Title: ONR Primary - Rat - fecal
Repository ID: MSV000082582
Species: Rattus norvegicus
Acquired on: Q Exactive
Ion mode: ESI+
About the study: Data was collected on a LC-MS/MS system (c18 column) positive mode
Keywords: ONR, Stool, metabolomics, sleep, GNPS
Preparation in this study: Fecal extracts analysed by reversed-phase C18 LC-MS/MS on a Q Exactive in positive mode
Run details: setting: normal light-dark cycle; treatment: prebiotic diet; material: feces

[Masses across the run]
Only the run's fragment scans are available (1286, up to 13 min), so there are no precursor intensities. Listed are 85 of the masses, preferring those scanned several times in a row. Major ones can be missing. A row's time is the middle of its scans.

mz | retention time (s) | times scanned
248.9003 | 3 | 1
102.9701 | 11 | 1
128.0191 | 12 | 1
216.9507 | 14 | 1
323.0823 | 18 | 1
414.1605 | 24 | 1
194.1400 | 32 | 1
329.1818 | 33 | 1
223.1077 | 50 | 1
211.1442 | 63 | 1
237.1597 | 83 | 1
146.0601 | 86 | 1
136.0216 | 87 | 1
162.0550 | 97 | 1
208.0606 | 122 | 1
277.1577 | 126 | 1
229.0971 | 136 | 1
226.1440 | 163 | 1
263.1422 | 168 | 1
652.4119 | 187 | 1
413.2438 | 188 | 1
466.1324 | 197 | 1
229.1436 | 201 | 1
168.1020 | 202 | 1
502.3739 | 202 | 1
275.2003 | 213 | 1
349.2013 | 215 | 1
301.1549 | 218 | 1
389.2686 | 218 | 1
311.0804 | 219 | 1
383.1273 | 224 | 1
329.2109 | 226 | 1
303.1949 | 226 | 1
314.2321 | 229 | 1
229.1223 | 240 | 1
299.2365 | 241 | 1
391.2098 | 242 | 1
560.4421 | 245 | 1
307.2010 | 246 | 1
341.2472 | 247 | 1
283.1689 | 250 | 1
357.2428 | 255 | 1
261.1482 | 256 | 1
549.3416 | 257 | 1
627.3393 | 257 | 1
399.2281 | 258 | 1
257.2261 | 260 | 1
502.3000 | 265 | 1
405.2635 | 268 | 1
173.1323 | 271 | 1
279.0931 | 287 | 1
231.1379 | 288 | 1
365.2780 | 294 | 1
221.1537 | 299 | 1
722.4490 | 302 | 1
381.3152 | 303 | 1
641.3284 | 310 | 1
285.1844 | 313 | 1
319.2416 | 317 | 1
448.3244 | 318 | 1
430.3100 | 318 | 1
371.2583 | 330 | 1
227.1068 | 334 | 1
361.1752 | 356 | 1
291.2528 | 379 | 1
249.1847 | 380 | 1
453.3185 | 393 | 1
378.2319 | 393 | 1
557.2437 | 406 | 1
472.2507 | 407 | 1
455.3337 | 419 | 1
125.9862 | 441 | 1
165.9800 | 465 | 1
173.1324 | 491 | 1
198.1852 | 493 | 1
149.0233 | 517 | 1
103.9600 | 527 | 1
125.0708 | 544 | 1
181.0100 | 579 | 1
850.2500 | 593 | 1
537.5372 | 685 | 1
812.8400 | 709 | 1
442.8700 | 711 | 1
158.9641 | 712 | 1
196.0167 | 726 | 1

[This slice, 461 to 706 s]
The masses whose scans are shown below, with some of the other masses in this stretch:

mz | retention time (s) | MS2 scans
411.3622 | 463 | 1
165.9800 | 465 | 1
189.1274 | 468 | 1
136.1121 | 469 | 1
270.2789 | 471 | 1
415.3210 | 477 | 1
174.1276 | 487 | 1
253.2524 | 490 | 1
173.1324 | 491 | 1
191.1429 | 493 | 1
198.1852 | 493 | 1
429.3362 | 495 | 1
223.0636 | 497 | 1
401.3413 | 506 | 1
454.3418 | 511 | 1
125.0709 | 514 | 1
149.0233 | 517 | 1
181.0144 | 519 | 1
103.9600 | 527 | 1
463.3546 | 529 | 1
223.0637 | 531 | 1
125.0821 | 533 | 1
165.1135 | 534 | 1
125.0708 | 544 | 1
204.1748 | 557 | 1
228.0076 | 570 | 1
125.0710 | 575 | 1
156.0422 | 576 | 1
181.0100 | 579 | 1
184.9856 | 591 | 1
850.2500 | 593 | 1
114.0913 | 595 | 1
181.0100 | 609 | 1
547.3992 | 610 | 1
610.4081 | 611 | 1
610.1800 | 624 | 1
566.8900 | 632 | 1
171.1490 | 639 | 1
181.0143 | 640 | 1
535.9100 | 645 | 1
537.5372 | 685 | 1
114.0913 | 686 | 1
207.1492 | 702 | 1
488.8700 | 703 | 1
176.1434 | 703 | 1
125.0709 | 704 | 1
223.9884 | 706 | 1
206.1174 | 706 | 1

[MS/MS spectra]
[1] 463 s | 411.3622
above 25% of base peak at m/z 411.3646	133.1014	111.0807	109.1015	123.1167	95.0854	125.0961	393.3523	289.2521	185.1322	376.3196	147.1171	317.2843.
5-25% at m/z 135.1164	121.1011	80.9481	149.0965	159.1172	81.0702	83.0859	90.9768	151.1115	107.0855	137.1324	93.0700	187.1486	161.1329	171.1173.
Ion formula C29H47O+; adduct and structure open.
Peak formulas, by exact mass: m/z 411.3646 C29H47O+ precursor; m/z 393.3523 C29H45+ (H2O lost); m/z 317.2843 C22H37O+ (C7H10 lost); m/z 289.2521 C20H33O+; m/z 187.1486 C14H19+; m/z 185.1322 C14H17+; m/z 171.1173 C13H15+; m/z 161.1329 C12H17+; m/z 159.1172 C12H15+; m/z 151.1115 C10H15O+; m/z 149.0965 C10H13O+; m/z 147.1171 C11H15+; m/z 137.1324 C10H17+; m/z 135.1164 C10H15+; m/z 133.1014 C10H13+; m/z 125.0961 C8H13O+; m/z 123.1167 C9H15+; m/z 121.1011 C9H13+; m/z 111.0807 C7H11O+; m/z 109.1015 C8H13+; m/z 107.0855 C8H11+; m/z 95.0854 C7H11+; m/z 93.0700 C7H9+; m/z 83.0859 C6H11+; m/z 81.0702 C6H9+

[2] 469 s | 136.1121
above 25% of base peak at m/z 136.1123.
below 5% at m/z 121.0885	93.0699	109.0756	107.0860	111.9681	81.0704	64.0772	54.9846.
Ion formula C9H14N+; adduct and structure open.
Peak formulas, by exact mass: m/z 136.1123 C9H14N+ precursor; m/z 121.0885 C8H11N+•; m/z 107.0860 C8H11+ (CH3N lost); m/z 93.0699 C7H9+ (C2H5N lost); m/z 81.0704 C6H9+ (C3H5N lost)

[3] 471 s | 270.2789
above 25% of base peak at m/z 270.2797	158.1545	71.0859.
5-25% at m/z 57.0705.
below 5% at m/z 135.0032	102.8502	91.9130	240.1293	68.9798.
Likely formula C17H35NO ([M+H]+, ion C17H36NO+).
Structure candidates for C17H35NO [M+H]+, most likely first: N,N-bis(2-ethylhexyl)formamide, CCCCC(CC)CN(C=O)CC(CC)CCCC: 0.28; N,N-dioctylformamide, CCCCCCCCN(C=O)CCCCCCCC: 0.06; N-octylnonanamide, CCCCCCCCNC(=O)CCCCCCCC: 0.04; something else: 0.62
Peak formulas, by exact mass: m/z 270.2797 C17H36NO+ precursor; m/z 158.1545 C9H20NO+; m/z 71.0859 C5H11+; m/z 57.0705 C4H9+

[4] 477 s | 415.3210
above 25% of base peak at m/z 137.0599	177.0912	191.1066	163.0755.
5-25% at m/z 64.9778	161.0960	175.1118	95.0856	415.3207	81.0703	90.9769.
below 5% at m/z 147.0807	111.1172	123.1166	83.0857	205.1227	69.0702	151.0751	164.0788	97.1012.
Ion formula C27H43O3+; adduct and structure open.
Structure candidates, most likely first: Cc1cc(O)cc2c1OC(C)(CCCC(C)CCCC(C)CCCC(C)C(=O)O)CC2 as [M+H-H2O]+: 0.24; CC(C)=CCC(=O)C(C)CCCC(C)CCCC1(C)CCc2cc(O)cc(C)c2O1 as [M+H]+ (in silico): 0.04; something else: 0.72
Peak formulas, by exact mass: m/z 415.3207 C27H43O3+ precursor; m/z 191.1066 C12H15O2+; m/z 177.0912 C11H13O2+; m/z 175.1118 C12H15O+; m/z 163.0755 C10H11O2+; m/z 161.0960 C11H13O+; m/z 147.0807 C10H11O+; m/z 137.0599 C8H9O2+; m/z 123.1166 C9H15+; m/z 111.1172 C8H15+; m/z 95.0856 C7H11+; m/z 81.0703 C6H9+

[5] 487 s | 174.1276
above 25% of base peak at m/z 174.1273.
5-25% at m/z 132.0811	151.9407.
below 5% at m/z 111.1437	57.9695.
Likely formula C12H15N ([M+H]+, ion C12H16N+).
Peak formulas, by exact mass: m/z 174.1273 C12H16N+ precursor; m/z 132.0811 C9H10N+ (C3H6 lost)

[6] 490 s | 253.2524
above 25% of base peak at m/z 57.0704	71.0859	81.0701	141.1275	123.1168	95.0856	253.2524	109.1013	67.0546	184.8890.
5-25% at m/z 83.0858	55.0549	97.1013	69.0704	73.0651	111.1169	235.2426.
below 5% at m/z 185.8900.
Ion formula C17H33O+; adduct and structure open. Class: Fatty Acyls.
Peak formulas, by exact mass: m/z 253.2524 C17H33O+ precursor; m/z 235.2426 C17H31+ (H2O lost); m/z 141.1275 C9H17O+; m/z 123.1168 C9H15+; m/z 111.1169 C8H15+; m/z 109.1013 C8H13+; m/z 97.1013 C7H13+; m/z 95.0856 C7H11+; m/z 83.0858 C6H11+; m/z 81.0701 C6H9+; m/z 73.0651 C4H9O+; m/z 71.0859 C5H11+; m/z 69.0704 C5H9+; m/z 67.0546 C5H7+; m/z 57.0704 C4H9+; m/z 55.0549 C4H7+

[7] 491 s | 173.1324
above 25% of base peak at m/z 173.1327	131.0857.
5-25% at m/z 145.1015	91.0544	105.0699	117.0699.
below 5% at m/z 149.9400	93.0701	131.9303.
Ion formula C13H17+; adduct and structure open.
Peak formulas, by exact mass: m/z 173.1327 C13H17+ precursor; m/z 145.1015 C11H13+ (C2H4 lost); m/z 131.0857 C10H11+ (C3H6 lost); m/z 117.0699 C9H9+ (C4H8 lost); m/z 105.0699 C8H9+ (C5H8 lost); m/z 91.0544 C7H7+ (C6H10 lost)

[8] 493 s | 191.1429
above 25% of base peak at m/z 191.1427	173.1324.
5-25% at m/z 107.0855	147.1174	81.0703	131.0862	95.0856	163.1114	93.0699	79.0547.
Ion formula C13H19O+; adduct and structure open.
Peak formulas, by exact mass: m/z 191.1427 C13H19O+ precursor; m/z 173.1324 C13H17+ (H2O lost); m/z 163.1114 C11H15O+ (C2H4 lost); m/z 147.1174 C11H15+ (C2H4O lost); m/z 131.0862 C10H11+ (C3H8O lost); m/z 107.0855 C8H11+ (C5H8O lost); m/z 95.0856 C7H11+ (C6H8O lost); m/z 93.0699 C7H9+ (C6H10O lost); m/z 81.0703 C6H9+; m/z 79.0547 C6H7+

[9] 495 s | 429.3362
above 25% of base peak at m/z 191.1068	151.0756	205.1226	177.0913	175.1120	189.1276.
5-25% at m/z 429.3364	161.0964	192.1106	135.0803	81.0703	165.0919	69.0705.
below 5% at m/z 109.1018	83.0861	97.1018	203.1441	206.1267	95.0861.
Ion formula C28H45O3+; adduct and structure open.
Peak formulas, by exact mass: m/z 429.3364 C28H45O3+ precursor; m/z 205.1226 C13H17O2+; m/z 191.1068 C12H15O2+; m/z 189.1276 C13H17O+; m/z 177.0913 C11H13O2+; m/z 175.1120 C12H15O+; m/z 165.0919 C10H13O2+; m/z 161.0964 C11H13O+; m/z 151.0756 C9H11O2+; m/z 135.0803 C9H11O+; m/z 109.1018 C8H13+; m/z 97.1018 C7H13+; m/z 83.0861 C6H11+; m/z 81.0703 C6H9+; m/z 69.0705 C5H9+

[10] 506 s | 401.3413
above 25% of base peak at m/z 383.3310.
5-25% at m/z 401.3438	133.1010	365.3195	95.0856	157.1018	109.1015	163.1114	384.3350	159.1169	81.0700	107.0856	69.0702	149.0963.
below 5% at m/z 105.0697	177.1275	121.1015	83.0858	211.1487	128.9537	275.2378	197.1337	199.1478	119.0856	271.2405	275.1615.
Ion formula C27H45O2+; adduct and structure open. Class: Steroids and steroid derivatives.
Peak formulas, by exact mass: m/z 401.3438 C27H45O2+ precursor; m/z 383.3310 C27H43O+ (H2O lost); m/z 365.3195 C27H41+ (2 H2O lost); m/z 177.1275 C12H17O+; m/z 163.1114 C11H15O+; m/z 159.1169 C12H15+; m/z 157.1018 C12H13+; m/z 149.0963 C10H13O+; m/z 133.1010 C10H13+; m/z 121.1015 C9H13+; m/z 109.1015 C8H13+; m/z 107.0856 C8H11+; m/z 105.0697 C8H9+; m/z 95.0856 C7H11+; m/z 83.0858 C6H11+; m/z 81.0700 C6H9+; m/z 69.0702 C5H9+

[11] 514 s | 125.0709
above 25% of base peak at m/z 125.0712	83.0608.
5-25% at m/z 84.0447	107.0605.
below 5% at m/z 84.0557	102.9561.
Ion formula C6H9N2O+; adduct and structure open.
Peak formulas, by exact mass: m/z 125.0712 C6H9N2O+ precursor; m/z 107.0605 C6H7N2+ (H2O lost); m/z 84.0447 C4H6NO+ (C2H3N lost); m/z 83.0608 C4H7N2+ (C2H2O lost)

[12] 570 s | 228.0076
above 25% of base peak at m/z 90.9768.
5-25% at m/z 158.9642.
Likely inorganic or metal-containing ion.

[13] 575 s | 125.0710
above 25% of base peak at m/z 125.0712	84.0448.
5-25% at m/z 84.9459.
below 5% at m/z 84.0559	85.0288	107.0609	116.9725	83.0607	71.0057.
Ion formula C6H9N2O+; adduct and structure open.
Peak formulas, by exact mass: m/z 125.0712 C6H9N2O+ precursor; m/z 107.0609 C6H7N2+ (H2O lost); m/z 84.0448 C4H6NO+ (C2H3N lost); m/z 83.0607 C4H7N2+ (C2H2O lost)

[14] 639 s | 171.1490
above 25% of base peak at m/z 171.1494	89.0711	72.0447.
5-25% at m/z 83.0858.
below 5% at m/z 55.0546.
Likely formula C9H18N2O ([M+H]+, ion C9H19N2O+).
Structure candidates for C9H18N2O [M+H]+, most likely first: 3-Cyclohexyl-1,1-dimethylurea, CN(C)C(=O)NC1CCCCC1: 0.28; something else: 0.72
Peak formulas, by exact mass: m/z 171.1494 C9H19N2O+ precursor; m/z 89.0711 C3H9N2O+ (C6H10 lost); m/z 83.0858 C6H11+ (C3H8N2O lost); m/z 72.0447 C3H6NO+ (C6H13N lost)

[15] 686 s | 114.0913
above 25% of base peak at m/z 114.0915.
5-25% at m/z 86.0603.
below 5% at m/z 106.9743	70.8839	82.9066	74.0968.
Likely formula C6H11NO ([M+H]+, ion C6H12NO+).
Structure candidates for C6H11NO [M+H]+, most likely first: 1-Ethyl-2-pyrrolidinone, CCN1CCCC1=O: 0.37; 1-(azetidin-1-yl)propan-2-one, CC(=O)CN1CCC1: 0.04; something else: 0.59
Peak formulas, by exact mass: m/z 114.0915 C6H12NO+ precursor; m/z 86.0603 C4H8NO+ (C2H4 lost)

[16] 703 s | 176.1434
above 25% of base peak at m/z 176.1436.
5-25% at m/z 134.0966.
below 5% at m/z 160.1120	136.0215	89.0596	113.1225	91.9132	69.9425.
Ion formula C12H18N+; adduct and structure open.
Peak formulas, by exact mass: m/z 176.1436 C12H18N+ precursor; m/z 160.1120 C11H14N+ (CH4 lost); m/z 134.0966 C9H12N+ (C3H6 lost)

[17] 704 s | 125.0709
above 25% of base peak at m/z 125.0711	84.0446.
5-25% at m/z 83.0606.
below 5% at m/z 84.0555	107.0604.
Ion formula C6H9N2O+; adduct and structure open.
Peak formulas, by exact mass: m/z 125.0711 C6H9N2O+ precursor; m/z 107.0604 C6H7N2+ (H2O lost); m/z 84.0446 C4H6NO+ (C2H3N lost); m/z 83.0606 C4H7N2+ (C2H2O lost)

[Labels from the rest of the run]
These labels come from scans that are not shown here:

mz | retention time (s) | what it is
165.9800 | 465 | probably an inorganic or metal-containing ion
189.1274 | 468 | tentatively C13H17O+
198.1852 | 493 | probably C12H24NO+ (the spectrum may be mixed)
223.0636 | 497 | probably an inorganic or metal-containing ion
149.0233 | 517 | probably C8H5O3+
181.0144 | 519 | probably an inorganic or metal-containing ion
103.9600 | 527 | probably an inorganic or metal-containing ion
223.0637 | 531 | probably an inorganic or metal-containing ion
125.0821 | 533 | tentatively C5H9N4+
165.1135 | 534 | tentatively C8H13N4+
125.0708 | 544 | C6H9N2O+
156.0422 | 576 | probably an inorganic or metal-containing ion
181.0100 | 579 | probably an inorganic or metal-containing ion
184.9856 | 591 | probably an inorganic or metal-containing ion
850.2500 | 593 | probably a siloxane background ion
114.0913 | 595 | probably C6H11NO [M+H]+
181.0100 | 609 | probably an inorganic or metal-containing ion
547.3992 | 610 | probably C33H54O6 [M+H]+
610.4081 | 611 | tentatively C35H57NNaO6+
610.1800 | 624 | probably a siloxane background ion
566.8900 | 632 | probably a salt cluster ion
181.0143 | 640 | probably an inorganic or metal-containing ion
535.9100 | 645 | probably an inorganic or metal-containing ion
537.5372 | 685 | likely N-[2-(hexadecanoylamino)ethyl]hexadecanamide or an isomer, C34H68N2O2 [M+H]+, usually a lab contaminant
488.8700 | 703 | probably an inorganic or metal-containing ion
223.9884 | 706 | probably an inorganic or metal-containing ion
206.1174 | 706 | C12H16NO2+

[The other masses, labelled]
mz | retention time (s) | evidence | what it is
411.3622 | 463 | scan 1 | C29H47O+
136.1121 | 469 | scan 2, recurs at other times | C9H14N+ (perhaps background, or a peak's tail)
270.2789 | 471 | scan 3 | probably C17H35NO [M+H]+
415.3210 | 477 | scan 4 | C27H43O3+
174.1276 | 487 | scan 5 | probably C12H15N [M+H]+
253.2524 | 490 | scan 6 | C17H33O+
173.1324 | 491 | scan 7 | C13H17+
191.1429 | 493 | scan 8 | C13H19O+
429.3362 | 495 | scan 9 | C28H45O3+
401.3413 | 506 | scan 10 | C27H45O2+
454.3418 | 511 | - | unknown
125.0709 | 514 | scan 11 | C6H9N2O+
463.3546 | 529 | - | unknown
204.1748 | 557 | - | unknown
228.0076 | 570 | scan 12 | probably an inorganic or metal-containing ion
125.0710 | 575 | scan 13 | C6H9N2O+
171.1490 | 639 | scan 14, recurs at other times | probably C9H18N2O [M+H]+ (perhaps background, or a peak's tail)
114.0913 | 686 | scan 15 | probably C6H11NO [M+H]+
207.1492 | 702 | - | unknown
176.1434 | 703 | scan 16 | C12H18N+
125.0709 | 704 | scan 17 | C6H9N2O+